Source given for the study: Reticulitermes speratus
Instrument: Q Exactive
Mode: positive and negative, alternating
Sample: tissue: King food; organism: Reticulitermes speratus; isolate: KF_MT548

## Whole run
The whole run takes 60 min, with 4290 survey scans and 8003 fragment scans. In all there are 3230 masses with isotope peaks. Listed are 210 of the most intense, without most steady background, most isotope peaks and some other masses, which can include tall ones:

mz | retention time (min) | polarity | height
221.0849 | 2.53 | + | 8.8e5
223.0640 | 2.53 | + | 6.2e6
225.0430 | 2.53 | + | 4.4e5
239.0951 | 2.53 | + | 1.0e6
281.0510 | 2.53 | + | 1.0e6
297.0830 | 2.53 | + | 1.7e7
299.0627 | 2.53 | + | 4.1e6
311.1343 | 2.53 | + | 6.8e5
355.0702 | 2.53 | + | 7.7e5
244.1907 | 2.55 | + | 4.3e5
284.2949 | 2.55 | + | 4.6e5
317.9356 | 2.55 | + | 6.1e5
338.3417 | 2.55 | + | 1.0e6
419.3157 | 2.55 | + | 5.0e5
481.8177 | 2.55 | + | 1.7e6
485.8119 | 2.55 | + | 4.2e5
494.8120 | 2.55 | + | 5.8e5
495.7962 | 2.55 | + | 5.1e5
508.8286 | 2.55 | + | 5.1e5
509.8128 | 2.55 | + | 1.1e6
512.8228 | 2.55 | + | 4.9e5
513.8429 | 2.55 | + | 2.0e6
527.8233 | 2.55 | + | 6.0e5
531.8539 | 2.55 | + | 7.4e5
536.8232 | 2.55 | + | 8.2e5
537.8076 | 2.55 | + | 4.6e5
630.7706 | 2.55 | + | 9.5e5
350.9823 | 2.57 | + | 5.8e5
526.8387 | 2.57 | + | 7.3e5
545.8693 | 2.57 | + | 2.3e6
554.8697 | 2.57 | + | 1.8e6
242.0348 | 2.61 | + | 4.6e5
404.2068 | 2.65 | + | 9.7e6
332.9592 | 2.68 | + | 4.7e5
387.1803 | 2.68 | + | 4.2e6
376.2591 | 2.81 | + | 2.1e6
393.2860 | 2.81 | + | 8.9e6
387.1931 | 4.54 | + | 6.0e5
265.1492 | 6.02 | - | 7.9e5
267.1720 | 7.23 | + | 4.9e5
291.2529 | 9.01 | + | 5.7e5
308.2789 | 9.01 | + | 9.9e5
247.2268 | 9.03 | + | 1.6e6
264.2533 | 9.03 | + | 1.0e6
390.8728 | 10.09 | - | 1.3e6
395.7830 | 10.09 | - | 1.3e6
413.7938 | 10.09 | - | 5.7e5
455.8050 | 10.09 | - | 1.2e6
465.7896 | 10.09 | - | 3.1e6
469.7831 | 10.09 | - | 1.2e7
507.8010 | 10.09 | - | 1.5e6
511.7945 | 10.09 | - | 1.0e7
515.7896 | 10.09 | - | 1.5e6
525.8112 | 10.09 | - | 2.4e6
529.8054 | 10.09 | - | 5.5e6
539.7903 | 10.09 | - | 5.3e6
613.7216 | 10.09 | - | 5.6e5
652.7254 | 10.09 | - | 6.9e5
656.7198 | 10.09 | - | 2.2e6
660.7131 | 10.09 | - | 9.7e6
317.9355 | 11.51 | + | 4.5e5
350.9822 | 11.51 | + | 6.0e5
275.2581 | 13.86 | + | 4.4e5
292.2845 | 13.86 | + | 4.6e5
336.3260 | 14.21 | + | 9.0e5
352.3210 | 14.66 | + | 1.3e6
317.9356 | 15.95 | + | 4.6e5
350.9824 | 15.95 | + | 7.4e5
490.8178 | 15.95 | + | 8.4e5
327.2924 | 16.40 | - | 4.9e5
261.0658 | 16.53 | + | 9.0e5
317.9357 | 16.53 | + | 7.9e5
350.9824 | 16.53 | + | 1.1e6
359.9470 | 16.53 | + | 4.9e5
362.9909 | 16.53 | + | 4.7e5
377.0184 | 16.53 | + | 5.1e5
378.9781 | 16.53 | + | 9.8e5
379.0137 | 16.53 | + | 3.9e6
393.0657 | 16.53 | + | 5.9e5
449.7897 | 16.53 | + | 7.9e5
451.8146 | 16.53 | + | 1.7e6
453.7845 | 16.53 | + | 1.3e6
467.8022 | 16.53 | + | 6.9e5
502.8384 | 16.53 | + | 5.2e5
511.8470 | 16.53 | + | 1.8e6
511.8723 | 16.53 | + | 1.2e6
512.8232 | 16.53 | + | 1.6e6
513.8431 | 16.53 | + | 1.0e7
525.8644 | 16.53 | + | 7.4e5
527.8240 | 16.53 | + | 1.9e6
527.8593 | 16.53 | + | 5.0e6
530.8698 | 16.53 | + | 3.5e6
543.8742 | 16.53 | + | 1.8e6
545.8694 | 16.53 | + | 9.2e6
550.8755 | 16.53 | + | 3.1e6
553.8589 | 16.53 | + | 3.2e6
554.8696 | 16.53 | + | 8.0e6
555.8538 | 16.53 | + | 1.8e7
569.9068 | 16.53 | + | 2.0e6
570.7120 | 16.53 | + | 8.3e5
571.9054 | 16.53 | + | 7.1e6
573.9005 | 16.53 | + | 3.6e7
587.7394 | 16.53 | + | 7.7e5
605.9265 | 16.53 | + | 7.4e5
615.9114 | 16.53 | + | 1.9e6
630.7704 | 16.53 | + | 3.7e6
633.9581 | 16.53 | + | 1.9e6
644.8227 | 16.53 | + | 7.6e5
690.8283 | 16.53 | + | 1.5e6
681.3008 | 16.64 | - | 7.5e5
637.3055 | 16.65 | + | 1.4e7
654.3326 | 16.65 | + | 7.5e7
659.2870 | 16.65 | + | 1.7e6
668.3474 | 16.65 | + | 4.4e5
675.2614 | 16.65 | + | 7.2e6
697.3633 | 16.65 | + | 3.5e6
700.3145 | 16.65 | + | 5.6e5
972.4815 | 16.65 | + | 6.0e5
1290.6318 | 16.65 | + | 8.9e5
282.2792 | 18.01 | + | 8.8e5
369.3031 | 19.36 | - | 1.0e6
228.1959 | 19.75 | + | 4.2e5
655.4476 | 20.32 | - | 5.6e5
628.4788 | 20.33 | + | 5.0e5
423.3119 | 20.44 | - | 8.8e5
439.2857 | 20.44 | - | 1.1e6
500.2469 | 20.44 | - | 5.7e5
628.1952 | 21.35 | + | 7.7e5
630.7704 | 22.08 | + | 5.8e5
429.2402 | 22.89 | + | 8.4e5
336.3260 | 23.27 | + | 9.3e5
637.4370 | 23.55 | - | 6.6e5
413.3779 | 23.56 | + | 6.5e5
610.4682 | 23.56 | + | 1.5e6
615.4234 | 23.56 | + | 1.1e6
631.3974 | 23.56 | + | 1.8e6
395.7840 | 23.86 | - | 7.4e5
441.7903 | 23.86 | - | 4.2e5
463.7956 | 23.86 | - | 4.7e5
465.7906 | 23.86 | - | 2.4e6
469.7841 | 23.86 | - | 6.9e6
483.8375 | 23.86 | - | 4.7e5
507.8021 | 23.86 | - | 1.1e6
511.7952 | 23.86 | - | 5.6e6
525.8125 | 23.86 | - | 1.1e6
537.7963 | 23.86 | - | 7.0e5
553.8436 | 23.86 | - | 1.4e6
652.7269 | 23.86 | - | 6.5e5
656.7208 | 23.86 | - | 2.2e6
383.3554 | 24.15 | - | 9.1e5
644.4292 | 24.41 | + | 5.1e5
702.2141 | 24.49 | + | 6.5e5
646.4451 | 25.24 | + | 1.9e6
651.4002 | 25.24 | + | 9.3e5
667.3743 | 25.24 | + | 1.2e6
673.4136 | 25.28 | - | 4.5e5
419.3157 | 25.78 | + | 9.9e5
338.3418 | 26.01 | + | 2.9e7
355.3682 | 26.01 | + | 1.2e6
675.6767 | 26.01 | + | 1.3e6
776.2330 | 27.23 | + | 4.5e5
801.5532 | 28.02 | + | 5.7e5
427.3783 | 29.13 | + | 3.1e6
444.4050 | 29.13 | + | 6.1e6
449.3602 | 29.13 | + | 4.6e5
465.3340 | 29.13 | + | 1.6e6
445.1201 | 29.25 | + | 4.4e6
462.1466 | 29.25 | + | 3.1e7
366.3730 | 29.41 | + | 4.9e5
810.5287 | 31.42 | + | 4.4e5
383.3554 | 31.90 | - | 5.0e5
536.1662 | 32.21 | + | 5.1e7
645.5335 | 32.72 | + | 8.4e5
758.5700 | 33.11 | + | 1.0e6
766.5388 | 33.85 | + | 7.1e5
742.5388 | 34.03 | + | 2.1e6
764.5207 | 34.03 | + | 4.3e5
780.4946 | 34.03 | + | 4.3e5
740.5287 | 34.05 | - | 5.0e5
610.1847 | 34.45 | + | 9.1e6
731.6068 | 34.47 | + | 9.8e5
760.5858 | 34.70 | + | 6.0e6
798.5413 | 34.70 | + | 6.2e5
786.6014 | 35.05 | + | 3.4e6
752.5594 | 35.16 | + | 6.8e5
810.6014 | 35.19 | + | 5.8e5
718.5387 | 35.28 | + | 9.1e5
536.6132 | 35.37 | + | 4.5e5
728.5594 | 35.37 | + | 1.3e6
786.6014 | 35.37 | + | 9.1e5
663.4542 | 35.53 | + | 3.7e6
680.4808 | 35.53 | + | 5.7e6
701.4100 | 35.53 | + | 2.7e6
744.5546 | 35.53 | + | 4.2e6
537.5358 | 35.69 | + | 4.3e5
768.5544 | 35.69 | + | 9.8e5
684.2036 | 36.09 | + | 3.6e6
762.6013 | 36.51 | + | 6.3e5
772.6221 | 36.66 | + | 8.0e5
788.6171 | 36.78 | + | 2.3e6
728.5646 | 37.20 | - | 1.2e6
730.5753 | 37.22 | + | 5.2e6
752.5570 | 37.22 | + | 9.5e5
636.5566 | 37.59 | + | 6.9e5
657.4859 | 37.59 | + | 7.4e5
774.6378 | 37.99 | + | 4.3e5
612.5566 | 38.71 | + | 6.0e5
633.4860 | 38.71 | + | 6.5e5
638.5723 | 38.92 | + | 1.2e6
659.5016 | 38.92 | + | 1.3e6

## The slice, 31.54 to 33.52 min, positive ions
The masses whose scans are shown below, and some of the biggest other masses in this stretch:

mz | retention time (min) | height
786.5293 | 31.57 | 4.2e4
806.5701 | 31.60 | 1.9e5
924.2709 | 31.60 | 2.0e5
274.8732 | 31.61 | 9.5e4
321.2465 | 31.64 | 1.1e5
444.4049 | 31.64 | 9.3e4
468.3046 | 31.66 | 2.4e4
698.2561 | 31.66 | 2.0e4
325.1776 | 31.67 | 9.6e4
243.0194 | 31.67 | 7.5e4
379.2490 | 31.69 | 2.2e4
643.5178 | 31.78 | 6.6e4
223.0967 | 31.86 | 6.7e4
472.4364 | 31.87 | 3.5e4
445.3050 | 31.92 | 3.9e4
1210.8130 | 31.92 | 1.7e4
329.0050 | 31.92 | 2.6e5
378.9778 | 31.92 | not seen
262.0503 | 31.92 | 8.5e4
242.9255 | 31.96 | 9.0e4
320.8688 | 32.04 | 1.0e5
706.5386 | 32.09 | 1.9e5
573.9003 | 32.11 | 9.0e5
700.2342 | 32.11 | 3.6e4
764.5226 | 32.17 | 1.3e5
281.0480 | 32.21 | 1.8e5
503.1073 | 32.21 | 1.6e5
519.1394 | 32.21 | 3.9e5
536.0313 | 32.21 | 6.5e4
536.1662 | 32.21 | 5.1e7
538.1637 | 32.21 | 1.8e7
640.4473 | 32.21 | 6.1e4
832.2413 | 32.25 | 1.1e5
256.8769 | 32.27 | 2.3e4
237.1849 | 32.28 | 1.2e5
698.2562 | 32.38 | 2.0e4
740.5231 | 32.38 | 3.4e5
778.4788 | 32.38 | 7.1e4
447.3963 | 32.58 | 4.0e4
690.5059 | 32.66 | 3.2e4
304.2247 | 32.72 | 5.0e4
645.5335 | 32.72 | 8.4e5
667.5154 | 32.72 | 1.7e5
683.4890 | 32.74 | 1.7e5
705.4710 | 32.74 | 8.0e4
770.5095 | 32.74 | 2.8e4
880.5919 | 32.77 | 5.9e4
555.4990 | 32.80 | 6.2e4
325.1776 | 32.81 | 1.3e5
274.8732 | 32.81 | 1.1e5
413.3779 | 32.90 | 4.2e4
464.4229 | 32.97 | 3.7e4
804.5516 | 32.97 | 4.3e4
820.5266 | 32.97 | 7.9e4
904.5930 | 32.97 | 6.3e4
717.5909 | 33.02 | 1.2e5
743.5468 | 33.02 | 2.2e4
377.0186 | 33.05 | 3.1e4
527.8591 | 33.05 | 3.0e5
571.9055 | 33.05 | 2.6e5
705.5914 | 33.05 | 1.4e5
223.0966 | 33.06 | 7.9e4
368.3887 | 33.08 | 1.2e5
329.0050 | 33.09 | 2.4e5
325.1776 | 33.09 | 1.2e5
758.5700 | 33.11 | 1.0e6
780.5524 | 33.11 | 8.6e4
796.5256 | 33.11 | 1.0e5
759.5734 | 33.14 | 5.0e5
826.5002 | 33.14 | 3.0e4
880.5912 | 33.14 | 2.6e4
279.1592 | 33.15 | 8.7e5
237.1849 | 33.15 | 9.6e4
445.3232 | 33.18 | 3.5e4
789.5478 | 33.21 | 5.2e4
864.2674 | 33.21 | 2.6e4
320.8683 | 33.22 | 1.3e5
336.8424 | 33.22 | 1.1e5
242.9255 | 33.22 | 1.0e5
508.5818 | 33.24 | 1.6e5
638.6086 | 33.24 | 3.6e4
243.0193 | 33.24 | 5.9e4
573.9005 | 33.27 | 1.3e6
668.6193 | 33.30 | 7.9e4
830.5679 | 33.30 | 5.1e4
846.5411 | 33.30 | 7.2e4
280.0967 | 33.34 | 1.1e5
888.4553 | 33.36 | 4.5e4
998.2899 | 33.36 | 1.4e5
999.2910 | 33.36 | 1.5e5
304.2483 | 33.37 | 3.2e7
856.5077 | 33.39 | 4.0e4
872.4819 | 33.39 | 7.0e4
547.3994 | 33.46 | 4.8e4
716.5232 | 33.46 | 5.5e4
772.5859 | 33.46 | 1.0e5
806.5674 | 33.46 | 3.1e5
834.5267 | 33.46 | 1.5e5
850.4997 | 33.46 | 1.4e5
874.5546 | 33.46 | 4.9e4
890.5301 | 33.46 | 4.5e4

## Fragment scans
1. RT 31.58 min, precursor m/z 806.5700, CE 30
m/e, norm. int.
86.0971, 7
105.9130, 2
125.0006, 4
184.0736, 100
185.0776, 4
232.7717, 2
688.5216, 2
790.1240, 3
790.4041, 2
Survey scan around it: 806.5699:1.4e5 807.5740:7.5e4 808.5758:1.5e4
phosphatidylcholine; PC 38:6; C46H80NO8P; [M+H]+.
Annotated peaks: 86.0971 C5H12N+; 184.0736 C5H15NO4P+

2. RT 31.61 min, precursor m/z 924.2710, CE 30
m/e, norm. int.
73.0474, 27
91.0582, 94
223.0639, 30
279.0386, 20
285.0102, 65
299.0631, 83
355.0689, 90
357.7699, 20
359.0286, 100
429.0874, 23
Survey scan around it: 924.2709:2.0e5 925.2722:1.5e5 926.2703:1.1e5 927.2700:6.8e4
Reads as siloxane background ion. Confidence 0.95.

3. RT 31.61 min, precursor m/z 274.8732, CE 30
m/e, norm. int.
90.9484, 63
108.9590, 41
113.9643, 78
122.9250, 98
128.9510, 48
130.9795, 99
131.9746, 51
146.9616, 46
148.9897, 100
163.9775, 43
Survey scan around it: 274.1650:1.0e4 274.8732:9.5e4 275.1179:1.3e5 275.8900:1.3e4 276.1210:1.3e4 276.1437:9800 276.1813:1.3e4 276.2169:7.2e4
Reads as inorganic or metal-containing ion. Confidence 0.80. The spectrum may be mixed.

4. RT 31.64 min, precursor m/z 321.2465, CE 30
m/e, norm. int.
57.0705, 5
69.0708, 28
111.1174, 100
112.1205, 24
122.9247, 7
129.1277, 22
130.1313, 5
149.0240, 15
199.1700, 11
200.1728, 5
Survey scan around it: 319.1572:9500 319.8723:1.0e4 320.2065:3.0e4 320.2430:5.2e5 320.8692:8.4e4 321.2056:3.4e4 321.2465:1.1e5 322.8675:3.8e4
Ion C16H34NO5+, likely [M+NH4]+ of C16H30O5; structure open. The selected precursor is its M+1 isotope peak. Confidence 0.79. The spectrum may be mixed.

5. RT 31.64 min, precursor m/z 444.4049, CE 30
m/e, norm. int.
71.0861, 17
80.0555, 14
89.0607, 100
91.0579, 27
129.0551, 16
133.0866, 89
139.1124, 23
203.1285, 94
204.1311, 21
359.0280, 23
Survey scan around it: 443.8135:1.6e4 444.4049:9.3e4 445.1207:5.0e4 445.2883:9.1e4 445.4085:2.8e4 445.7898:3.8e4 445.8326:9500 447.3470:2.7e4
Ion C26H54NO4+, likely [M+NH4]+ of C26H50O4; structure open. Confidence 0.95. Class: Fatty Acyls.
Possible structures for C26H50O4 [M+NH4]+ (probability): Dioctyl sebacate, CCCCCCCCOC(=O)CCCCCCCCC(=O)OCCCCCCCC (0.25); bis (2ethylhexyl) sebacate, CCCCC(CC)COC(=O)CCCCCCCCC(=O)OCC(CC)CCCC (0.11); bis(6-methylheptyl) decanedioate, CC(C)CCCCCOC(=O)CCCCCCCCC(=O)OCCCCCC(C)C (0.07); not listed (0.57)
Annotated peaks: 71.0861 C5H11+; 129.0551 C6H9O3+; 139.1124 C9H15O+; 203.1285 C10H19O4+

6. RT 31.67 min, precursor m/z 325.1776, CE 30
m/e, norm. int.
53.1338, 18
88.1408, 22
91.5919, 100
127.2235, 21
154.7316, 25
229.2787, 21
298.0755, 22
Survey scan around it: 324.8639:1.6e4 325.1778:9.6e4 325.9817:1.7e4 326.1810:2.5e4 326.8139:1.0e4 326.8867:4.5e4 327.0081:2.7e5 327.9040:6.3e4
The ion is C16H30KO4+. Another ion of the same compound would help confirm this. Much of the strong signal is not assigned to this ion.

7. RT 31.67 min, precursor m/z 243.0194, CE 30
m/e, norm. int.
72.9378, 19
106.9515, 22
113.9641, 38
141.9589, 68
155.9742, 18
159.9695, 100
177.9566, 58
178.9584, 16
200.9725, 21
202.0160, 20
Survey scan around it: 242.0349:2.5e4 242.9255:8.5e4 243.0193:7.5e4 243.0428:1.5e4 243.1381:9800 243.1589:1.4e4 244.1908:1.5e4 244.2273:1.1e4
Reads as inorganic or metal-containing ion. Confidence 0.80. The spectrum may be mixed.

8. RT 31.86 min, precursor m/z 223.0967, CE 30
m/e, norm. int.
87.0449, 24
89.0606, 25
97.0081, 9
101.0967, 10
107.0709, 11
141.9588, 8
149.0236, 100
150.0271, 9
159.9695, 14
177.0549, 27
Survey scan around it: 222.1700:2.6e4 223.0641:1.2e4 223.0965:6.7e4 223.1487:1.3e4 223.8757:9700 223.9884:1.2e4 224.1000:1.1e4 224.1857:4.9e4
Likely Diethyl phthalate, CCOC(=O)c1ccccc1C(=O)OCC (C12H14O4, [M+H]+). Confidence 0.85. Class: Benzene and substituted derivatives.
Possible structures for C12H14O4 [M+H]+ (probability): Diethyl phthalate, CCOC(=O)c1ccccc1C(=O)OCC (0.85); not listed (0.15)
Annotated peaks: 87.0449 C4H7O2+ (loss of C8H8O2); 89.0606 C4H9O2+ (loss of C8H6O2); 107.0709 C4H11O3+ (loss of C8H4O); 149.0236 C8H5O3+ (loss of C4H10O); 177.0549 C10H9O3+ (loss of C2H6O)

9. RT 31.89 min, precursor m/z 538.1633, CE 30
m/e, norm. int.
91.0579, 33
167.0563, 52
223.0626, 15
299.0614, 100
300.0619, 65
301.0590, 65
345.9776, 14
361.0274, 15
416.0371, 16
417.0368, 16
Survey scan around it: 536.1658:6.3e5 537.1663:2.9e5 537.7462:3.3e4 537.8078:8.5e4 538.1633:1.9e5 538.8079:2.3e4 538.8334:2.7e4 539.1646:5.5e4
Not annotated.

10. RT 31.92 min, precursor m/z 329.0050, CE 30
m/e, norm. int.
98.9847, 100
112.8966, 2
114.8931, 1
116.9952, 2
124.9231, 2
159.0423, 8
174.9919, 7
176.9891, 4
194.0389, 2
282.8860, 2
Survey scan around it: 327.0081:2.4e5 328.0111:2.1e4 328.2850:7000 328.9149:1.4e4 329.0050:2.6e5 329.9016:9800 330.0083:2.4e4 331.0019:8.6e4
Ranked ion formulas (unconfirmed): C12H10O9P+, score 0.23.

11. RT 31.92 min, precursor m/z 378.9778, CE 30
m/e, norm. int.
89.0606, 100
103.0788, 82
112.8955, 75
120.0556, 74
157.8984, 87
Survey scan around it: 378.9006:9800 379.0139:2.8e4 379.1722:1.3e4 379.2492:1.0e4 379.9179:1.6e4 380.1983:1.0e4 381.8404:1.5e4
Reads as inorganic or metal-containing ion. This scan alone may not settle the call. Confidence 0.78.

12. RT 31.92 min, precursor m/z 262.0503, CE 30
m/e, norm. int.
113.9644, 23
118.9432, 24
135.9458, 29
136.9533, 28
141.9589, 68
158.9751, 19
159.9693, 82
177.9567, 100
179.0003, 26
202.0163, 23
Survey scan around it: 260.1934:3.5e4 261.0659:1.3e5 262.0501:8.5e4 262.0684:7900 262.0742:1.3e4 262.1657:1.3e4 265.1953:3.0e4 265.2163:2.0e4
Reads as inorganic or metal-containing ion. Confidence 0.80.

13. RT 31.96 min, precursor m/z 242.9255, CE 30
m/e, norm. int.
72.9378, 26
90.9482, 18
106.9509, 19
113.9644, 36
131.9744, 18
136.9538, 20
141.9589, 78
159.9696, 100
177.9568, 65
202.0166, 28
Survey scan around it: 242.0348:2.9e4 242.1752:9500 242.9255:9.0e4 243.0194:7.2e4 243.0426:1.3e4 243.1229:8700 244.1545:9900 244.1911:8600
Reads as inorganic or metal-containing ion. Confidence 0.80. The spectrum may be mixed.

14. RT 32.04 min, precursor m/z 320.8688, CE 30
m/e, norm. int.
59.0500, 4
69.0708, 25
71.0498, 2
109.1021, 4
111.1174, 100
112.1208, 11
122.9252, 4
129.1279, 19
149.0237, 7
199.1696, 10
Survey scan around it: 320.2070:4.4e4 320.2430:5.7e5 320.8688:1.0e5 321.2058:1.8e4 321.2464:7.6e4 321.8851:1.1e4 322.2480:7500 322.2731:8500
Unknown. The spectrum may be mixed.

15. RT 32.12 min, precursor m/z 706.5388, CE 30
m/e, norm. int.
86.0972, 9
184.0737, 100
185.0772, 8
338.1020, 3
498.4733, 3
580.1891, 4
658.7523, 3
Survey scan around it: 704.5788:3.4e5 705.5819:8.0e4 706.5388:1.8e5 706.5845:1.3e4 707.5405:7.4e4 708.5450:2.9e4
Level 3: PC 30:0 | C38H76NO8P | [M+H]+.
Annotated peaks: 86.0972 C5H12N+; 184.0737 C5H15NO4P+

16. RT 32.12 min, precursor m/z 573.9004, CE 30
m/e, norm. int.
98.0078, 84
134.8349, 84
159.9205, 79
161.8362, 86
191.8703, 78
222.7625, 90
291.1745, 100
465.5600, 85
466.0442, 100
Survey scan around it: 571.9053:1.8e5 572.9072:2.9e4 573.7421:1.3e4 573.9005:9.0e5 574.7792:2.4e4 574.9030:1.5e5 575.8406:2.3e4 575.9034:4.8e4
Reads as inorganic or metal-containing ion. Confidence 0.65.

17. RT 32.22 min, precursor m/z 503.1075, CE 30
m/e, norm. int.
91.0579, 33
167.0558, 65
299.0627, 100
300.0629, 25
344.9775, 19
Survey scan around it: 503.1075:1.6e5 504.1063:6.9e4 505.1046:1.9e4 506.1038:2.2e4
Reads as siloxane background ion. Confidence 0.95.

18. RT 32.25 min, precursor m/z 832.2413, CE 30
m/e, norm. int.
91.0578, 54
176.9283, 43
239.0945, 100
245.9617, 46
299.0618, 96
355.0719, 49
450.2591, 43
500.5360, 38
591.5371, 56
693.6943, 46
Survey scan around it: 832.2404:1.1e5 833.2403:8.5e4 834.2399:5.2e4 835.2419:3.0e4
Reads as siloxane background ion. This scan alone may not settle the call. Confidence 0.93.

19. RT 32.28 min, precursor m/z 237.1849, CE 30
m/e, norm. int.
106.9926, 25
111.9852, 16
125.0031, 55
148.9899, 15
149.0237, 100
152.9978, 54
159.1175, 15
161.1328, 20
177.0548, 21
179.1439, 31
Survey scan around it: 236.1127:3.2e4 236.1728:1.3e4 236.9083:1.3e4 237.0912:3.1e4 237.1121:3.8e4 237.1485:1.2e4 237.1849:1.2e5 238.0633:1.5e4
Ion C15H25O2+, likely [M+H]+ of C15H24O2; structure open. Much of the strong signal is not assigned to this ion.

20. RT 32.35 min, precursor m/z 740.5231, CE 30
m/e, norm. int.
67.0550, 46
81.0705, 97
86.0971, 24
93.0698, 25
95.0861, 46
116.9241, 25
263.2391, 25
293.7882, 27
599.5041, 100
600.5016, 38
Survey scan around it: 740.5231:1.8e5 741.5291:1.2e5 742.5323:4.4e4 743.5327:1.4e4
[M+H]+ of PE 36:4, C41H74NO8P (rule-based lipid annotation).
Annotated peaks: 67.0550 C5H7+; 81.0705 C6H9+; 93.0698 C7H9+; 95.0861 C7H11+; 599.5041 C39H67O4+ (loss of C2H8NO4P); 600.5016 C38H66NO4+ (loss of C3H9O4P)

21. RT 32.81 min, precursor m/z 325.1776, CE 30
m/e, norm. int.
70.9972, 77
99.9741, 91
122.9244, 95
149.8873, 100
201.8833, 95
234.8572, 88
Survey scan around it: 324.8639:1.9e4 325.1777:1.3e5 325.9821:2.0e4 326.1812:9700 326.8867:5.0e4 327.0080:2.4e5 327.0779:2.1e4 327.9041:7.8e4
The ion is C16H30KO4+. Another ion of the same compound would help confirm this. Much of the strong signal is not assigned to this ion.

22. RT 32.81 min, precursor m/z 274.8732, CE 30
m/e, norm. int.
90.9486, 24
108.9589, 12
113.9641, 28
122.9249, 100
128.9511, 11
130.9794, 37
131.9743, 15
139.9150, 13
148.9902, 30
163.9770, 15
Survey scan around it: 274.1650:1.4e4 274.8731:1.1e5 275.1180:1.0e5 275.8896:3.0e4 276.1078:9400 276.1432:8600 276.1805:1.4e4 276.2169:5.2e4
Reads as inorganic or metal-containing ion. Confidence 0.80. The spectrum may be mixed.

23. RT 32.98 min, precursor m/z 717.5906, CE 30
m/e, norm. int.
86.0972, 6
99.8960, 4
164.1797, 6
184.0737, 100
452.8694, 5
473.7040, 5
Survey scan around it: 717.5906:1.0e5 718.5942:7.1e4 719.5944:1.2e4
Lipid: SM 35:1;O2 (C40H81N2O6P, [M+H]+).
Annotated peaks: 86.0972 C5H12N+; 184.0737 C5H15NO4P+

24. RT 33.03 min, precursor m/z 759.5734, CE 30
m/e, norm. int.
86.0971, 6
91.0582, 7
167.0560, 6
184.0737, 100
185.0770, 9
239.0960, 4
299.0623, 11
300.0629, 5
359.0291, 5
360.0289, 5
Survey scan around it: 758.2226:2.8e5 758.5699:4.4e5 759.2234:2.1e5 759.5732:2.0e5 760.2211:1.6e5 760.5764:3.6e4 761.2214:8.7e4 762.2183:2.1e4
Likely the lipid PC 34:2 (C42H80NO8P, [M+H]+). The selected precursor is its M+1 isotope peak. Confidence 0.84. The spectrum may be mixed.

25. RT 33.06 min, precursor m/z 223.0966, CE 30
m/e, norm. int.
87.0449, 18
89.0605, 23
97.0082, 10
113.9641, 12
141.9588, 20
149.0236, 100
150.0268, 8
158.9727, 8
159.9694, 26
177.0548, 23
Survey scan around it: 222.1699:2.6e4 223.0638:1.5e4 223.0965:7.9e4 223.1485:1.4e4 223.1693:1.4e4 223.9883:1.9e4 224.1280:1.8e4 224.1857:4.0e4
Likely Diethyl phthalate, CCOC(=O)c1ccccc1C(=O)OCC or a close isomer (C12H14O4, [M+H]+). Confidence 0.82. Class: Benzene and substituted derivatives.
Possible structures for C12H14O4 [M+H]+ (probability): Diethyl phthalate, CCOC(=O)c1ccccc1C(=O)OCC (0.44); not listed (0.56)
Annotated peaks: 87.0449 C4H7O2+ (loss of C8H8O2); 89.0605 C4H9O2+ (loss of C8H6O2); 149.0236 C8H5O3+ (loss of C4H10O); 177.0548 C10H9O3+ (loss of C2H6O)

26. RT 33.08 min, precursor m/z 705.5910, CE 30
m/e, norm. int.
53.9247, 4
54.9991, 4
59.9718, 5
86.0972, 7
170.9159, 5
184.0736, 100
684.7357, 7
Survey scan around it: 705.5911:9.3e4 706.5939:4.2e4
Fragments are those of a sphingomyelin. Mass fits SM 34:0;O2, C39H81N2O6P, as [M+H]+.
Annotated peaks: 86.0972 C5H12N+; 184.0736 C5H15NO4P+

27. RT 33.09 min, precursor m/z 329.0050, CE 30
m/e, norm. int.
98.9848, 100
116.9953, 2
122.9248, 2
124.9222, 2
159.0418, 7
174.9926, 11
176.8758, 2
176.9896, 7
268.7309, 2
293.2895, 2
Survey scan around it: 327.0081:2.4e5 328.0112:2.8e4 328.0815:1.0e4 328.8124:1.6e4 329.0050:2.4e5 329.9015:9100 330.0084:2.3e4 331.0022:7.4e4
Ranked ion formulas (unconfirmed): C7H11ClN4O7P+, score 0.11; C6H11N4O8P2+, score 0.10.

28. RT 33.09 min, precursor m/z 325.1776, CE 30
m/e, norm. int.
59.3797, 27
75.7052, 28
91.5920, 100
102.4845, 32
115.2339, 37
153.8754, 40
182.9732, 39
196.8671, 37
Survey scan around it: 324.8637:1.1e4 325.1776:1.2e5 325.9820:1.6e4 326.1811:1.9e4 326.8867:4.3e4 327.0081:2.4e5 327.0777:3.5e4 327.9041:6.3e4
The ion is C16H30KO4+. Another ion of the same compound would help confirm this. Much of the strong signal is not assigned to this ion.

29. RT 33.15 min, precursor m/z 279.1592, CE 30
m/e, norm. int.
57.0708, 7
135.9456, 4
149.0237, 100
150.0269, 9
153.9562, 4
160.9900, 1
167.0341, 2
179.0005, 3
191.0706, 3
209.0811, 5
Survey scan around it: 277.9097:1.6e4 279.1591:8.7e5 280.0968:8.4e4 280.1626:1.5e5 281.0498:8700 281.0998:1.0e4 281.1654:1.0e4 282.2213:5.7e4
Tentatively Dibutyl phthalate, CCCCOC(=O)c1ccccc1C(=O)OCCCC or a related isomer (C16H22O4, [M+H]+). Confidence 0.55. Class: Benzene and substituted derivatives.
Annotated peaks: 57.0708 C4H9+; 149.0237 C8H5O3+ (loss of C8H18O); 209.0811 C11H13O4+ (loss of C5H10)

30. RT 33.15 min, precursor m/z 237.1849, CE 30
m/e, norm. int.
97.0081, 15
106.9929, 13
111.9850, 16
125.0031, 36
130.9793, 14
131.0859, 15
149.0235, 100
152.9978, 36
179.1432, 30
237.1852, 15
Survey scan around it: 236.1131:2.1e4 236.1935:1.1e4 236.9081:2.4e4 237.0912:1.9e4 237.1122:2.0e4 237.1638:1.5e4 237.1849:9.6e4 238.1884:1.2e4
The ion is C15H25O2+. This scan alone may not settle the call. Much of the strong signal is not assigned to this ion.

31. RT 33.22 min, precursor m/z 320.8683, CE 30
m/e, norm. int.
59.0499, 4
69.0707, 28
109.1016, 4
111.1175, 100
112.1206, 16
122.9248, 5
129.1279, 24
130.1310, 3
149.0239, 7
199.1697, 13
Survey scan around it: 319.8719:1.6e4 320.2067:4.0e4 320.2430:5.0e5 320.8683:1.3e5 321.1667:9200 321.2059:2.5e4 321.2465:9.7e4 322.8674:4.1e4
Not annotated. The spectrum may be mixed.

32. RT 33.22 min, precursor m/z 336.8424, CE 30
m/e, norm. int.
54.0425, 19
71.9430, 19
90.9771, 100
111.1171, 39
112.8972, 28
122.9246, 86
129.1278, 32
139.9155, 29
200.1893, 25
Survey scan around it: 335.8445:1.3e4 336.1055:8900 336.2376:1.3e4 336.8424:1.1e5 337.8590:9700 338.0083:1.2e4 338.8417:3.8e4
Reads as inorganic or metal-containing ion. Confidence 0.80.

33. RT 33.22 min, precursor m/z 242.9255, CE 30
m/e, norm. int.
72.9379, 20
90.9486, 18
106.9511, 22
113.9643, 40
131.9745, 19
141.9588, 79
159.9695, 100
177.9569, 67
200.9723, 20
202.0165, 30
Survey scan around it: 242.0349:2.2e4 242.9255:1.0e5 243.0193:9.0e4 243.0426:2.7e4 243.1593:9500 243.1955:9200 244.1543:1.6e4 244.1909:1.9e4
Reads as inorganic or metal-containing ion. Confidence 0.80. The spectrum may be mixed.

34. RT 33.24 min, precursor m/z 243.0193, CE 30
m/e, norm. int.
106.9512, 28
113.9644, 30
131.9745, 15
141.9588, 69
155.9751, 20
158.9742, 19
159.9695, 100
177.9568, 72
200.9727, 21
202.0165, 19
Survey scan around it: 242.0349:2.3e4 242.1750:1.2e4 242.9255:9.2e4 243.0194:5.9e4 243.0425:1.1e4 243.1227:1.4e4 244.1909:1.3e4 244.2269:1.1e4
Reads as inorganic or metal-containing ion. Confidence 0.80. The spectrum may be mixed.

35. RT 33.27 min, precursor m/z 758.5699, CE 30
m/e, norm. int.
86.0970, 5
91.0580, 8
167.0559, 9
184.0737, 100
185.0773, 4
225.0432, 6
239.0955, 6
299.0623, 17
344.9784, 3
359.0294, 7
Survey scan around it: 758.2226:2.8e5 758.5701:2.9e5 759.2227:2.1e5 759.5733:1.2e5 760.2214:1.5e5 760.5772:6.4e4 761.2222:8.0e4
Ion C42H81NO8P+, likely [M+H]+ of C42H80NO8P; structure open. Confidence 0.88. Class: Glycerophospholipids. The spectrum may be mixed.
Annotated peaks: 86.0970 C5H12N+; 184.0737 C5H15NO4P+

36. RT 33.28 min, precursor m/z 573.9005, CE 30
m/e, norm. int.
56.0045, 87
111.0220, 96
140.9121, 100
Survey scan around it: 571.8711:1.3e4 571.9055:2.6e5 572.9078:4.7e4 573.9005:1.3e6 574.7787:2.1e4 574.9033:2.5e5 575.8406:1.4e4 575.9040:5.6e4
Reads as inorganic or metal-containing ion. This scan alone may not settle the call. Confidence 0.78.

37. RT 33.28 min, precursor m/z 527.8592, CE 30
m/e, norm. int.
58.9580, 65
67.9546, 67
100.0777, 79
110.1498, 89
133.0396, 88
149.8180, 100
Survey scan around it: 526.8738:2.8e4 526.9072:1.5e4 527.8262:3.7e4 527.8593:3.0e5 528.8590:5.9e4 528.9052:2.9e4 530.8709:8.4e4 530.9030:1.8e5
Reads as inorganic or metal-containing ion. This scan alone may not settle the call. Confidence 0.78.

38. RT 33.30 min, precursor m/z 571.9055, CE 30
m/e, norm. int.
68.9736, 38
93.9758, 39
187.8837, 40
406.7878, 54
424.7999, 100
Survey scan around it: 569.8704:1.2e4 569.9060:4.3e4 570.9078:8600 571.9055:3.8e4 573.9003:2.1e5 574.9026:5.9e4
Reads as inorganic or metal-containing ion. Confidence 0.65.

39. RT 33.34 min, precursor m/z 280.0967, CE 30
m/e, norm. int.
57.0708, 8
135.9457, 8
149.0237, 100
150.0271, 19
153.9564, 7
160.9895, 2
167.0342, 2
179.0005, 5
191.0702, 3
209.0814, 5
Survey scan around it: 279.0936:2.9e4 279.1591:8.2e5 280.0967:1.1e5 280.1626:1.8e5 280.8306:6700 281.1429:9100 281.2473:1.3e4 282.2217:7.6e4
Ranked ion formulas (unconfirmed): C17H14NO3+, score 0.65. If right, neutral C17H13NO3, [M+H]+. The spectrum may be mixed.

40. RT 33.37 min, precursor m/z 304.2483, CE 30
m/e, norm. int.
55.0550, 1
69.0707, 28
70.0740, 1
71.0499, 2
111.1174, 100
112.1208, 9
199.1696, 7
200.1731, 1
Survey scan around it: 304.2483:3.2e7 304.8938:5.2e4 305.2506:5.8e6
Likely 2,2,4-Trimethyl-1,3-pentadienol diisobutyrate, CC(C)C(=O)OCC(C)(C)C(OC(=O)C(C)C)C(C)C (C16H30O4, [M+NH4]+). Confidence 0.87. Class: Carboxylic acids and derivatives.
Possible structures for C16H30O4 [M+NH4]+ (probability): 2,2,4-Trimethyl-1,3-pentadienol diisobutyrate, CC(C)C(=O)OCC(C)(C)C(OC(=O)C(C)C)C(C)C (0.87); (3-butanoyloxy-2,2,4-trimethylpentyl) butanoate, CCCC(=O)OCC(C)(C)C(OC(=O)CCC)C(C)C (0.04); not listed (0.09)
Annotated peaks: 69.0707 C5H9+; 111.1174 C8H15+ (loss of C8H19NO4); 199.1696 C12H23O2+ (loss of C4H11NO2)

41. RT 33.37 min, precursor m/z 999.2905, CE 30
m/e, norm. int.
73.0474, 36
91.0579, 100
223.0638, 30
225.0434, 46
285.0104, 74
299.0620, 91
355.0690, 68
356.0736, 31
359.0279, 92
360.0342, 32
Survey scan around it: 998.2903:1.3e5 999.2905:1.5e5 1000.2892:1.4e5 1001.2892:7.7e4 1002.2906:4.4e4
Reads as siloxane background ion. Confidence 0.95.

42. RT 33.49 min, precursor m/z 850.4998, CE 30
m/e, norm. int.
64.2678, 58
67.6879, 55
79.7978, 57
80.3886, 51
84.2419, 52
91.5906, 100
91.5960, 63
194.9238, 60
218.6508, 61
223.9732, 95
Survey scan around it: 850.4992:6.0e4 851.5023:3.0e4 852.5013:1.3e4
Tentative composition C44H78KNO10P+. Another ion of the same compound would help confirm this. Much of the strong signal is not assigned to this ion.

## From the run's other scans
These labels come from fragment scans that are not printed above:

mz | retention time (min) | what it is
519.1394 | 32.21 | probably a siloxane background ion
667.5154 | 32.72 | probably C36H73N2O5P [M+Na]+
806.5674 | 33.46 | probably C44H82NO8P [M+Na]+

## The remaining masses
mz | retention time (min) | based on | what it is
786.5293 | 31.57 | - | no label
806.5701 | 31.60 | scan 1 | PC 38:6, C46H80NO8P [M+H]+
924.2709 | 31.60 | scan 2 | probably a siloxane background ion
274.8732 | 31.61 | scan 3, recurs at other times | probably an inorganic or metal-containing ion (perhaps background, or a peak's tail)
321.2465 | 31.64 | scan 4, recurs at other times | perhaps an isotope peak of C16H34NO5+ (perhaps background, or a peak's tail)
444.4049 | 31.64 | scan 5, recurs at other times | probably C26H50O4 [M+NH4]+ (perhaps background, or a peak's tail)
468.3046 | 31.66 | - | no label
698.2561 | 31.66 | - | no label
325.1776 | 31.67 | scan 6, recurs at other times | probably C16H30KO4+ (the spectrum may be mixed) (perhaps background, or a peak's tail)
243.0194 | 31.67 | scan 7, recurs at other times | probably an inorganic or metal-containing ion (perhaps background, or a peak's tail)
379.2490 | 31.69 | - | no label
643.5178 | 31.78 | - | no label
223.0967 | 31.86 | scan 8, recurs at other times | likely Diethyl phthalate, C12H14O4 [M+H]+, usually a lab contaminant (perhaps background, or a peak's tail)
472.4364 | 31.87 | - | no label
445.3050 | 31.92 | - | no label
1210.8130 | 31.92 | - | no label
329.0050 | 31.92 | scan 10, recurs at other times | no label (perhaps background, or a peak's tail)
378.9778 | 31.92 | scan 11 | probably an inorganic or metal-containing ion (not in the survey scan, so doubtful)
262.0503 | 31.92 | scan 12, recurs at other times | probably an inorganic or metal-containing ion (perhaps background, or a peak's tail)
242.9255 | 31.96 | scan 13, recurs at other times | probably an inorganic or metal-containing ion (perhaps background, or a peak's tail)
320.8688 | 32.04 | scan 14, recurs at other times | no label (perhaps background, or a peak's tail)
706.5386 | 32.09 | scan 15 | PC 30:0, C38H76NO8P [M+H]+
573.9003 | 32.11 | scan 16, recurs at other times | probably an inorganic or metal-containing ion (perhaps background, or a peak's tail)
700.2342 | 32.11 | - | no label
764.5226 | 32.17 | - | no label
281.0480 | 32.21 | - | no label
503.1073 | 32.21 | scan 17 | probably a siloxane background ion
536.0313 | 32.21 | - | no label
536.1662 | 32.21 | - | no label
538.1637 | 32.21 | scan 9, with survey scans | probably an isotope peak of 536.1662
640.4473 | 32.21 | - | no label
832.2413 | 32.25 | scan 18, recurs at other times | probably a siloxane background ion (perhaps background, or a peak's tail)
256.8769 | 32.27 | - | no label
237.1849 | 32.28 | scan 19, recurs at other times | probably C15H24O2 [M+H]+ (the spectrum may be mixed) (perhaps background, or a peak's tail)
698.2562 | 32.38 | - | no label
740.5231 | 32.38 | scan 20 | PE 36:4, C41H74NO8P [M+H]+
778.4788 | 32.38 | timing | probably [M+K]+ of the molecule that gives 740.5231 (PE 36:4)
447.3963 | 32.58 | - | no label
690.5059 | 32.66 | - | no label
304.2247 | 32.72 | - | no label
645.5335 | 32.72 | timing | probably [M+H]+ of the molecule that gives 667.5154 (C36H73N2O5P)
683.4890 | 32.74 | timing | probably [M+K]+ of the molecule that gives 667.5154 (C36H73N2O5P)
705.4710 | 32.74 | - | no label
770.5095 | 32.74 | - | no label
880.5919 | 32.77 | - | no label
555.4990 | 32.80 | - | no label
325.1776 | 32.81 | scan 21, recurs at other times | probably C16H30KO4+ (the spectrum may be mixed) (perhaps background, or a peak's tail)
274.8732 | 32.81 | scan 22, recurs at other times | probably an inorganic or metal-containing ion (perhaps background, or a peak's tail)
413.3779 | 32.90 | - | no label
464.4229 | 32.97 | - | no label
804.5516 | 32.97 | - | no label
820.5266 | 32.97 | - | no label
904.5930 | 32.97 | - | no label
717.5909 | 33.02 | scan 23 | SM 35:1;O2, C40H81N2O6P [M+H]+
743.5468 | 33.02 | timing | probably [M+K]+ of the molecule that gives 705.5914 (SM 34:0;O2)
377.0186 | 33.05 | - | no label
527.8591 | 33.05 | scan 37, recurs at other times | probably an inorganic or metal-containing ion (perhaps background, or a peak's tail)
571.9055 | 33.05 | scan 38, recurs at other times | probably an inorganic or metal-containing ion (perhaps background, or a peak's tail)
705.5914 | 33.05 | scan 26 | SM 34:0;O2, C39H81N2O6P [M+H]+
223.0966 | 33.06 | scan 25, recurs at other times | likely Diethyl phthalate or an isomer, C12H14O4 [M+H]+, usually a lab contaminant (perhaps background, or a peak's tail)
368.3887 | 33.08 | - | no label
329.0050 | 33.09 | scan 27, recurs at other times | no label (perhaps background, or a peak's tail)
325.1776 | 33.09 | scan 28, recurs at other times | probably C16H30KO4+ (the spectrum may be mixed) (perhaps background, or a peak's tail)
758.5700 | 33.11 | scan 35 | probably C42H80NO8P [M+H]+ (the spectrum may be mixed)
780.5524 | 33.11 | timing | probably [M+Na]+ of the molecule that gives 758.5700 (C42H80NO8P)
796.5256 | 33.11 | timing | probably [M+K]+ of the molecule that gives 758.5700 (C42H80NO8P)
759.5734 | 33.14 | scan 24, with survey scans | probably an isotope peak of 758.5700
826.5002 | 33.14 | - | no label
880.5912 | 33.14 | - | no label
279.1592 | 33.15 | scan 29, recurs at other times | tentatively Dibutyl phthalate or an isomer, C16H22O4 [M+H]+, usually a lab contaminant (perhaps background, or a peak's tail)
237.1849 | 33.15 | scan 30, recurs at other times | probably C15H25O2+ (the spectrum may be mixed) (perhaps background, or a peak's tail)
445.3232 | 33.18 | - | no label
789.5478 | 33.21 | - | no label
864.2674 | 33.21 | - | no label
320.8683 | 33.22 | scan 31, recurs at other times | no label (perhaps background, or a peak's tail)
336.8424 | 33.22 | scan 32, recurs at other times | probably an inorganic or metal-containing ion (perhaps background, or a peak's tail)
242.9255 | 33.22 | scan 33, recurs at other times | probably an inorganic or metal-containing ion (perhaps background, or a peak's tail)
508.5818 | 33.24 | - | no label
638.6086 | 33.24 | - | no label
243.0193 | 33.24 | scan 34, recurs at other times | probably an inorganic or metal-containing ion (perhaps background, or a peak's tail)
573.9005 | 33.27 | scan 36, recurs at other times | probably an inorganic or metal-containing ion (perhaps background, or a peak's tail)
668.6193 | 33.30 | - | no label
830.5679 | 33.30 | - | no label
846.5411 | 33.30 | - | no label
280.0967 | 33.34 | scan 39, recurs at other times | no label (perhaps background, or a peak's tail)
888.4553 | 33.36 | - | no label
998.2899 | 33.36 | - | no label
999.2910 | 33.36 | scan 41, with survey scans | probably an isotope peak of 998.2899
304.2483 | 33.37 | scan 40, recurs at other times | likely 2,2,4-Trimethyl-1,3-pentadienol diisobutyrate, C16H30O4 [M+NH4]+, usually a lab contaminant (perhaps background, or a peak's tail)
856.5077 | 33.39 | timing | probably [M+2Na-H]+ of the molecule that gives 850.4997 (tentatively C44H78NO10P)
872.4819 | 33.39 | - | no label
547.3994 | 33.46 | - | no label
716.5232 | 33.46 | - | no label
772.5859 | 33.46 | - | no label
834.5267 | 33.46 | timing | probably [M+Na]+ of the molecule that gives 850.4997 (tentatively C44H78NO10P)
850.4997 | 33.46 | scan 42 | tentatively C44H78KNO10P+ (the spectrum may be mixed), which with 834.5267 and 856.5077 fits [M+K]+ of C44H78NO10P
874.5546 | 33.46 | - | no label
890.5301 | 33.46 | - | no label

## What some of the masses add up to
- At 32.38 min, 2 masses probably come from one molecule, PE 36:4 (C41H74NO8P): 740.5231 [M+H]+ and 778.4788 [M+K]+.
- At 32.72 min, 3 masses probably come from one molecule, C36H73N2O5P: 667.5154 [M+Na]+, 645.5335 [M+H]+ and 683.4890 [M+K]+.
- At 33.05 min, 2 masses probably come from one molecule, SM 34:0;O2 (C39H81N2O6P): 705.5914 [M+H]+ and 743.5468 [M+K]+.
- At 33.11 min, 3 masses probably come from one molecule, C42H80NO8P: 758.5700 [M+H]+, 780.5524 [M+Na]+ and 796.5256 [M+K]+.
- At 33.46 min, 3 masses probably come from one molecule, C44H78NO10P: 850.4997 [M+K]+, 834.5267 [M+Na]+ and 856.5077 [M+2Na-H]+.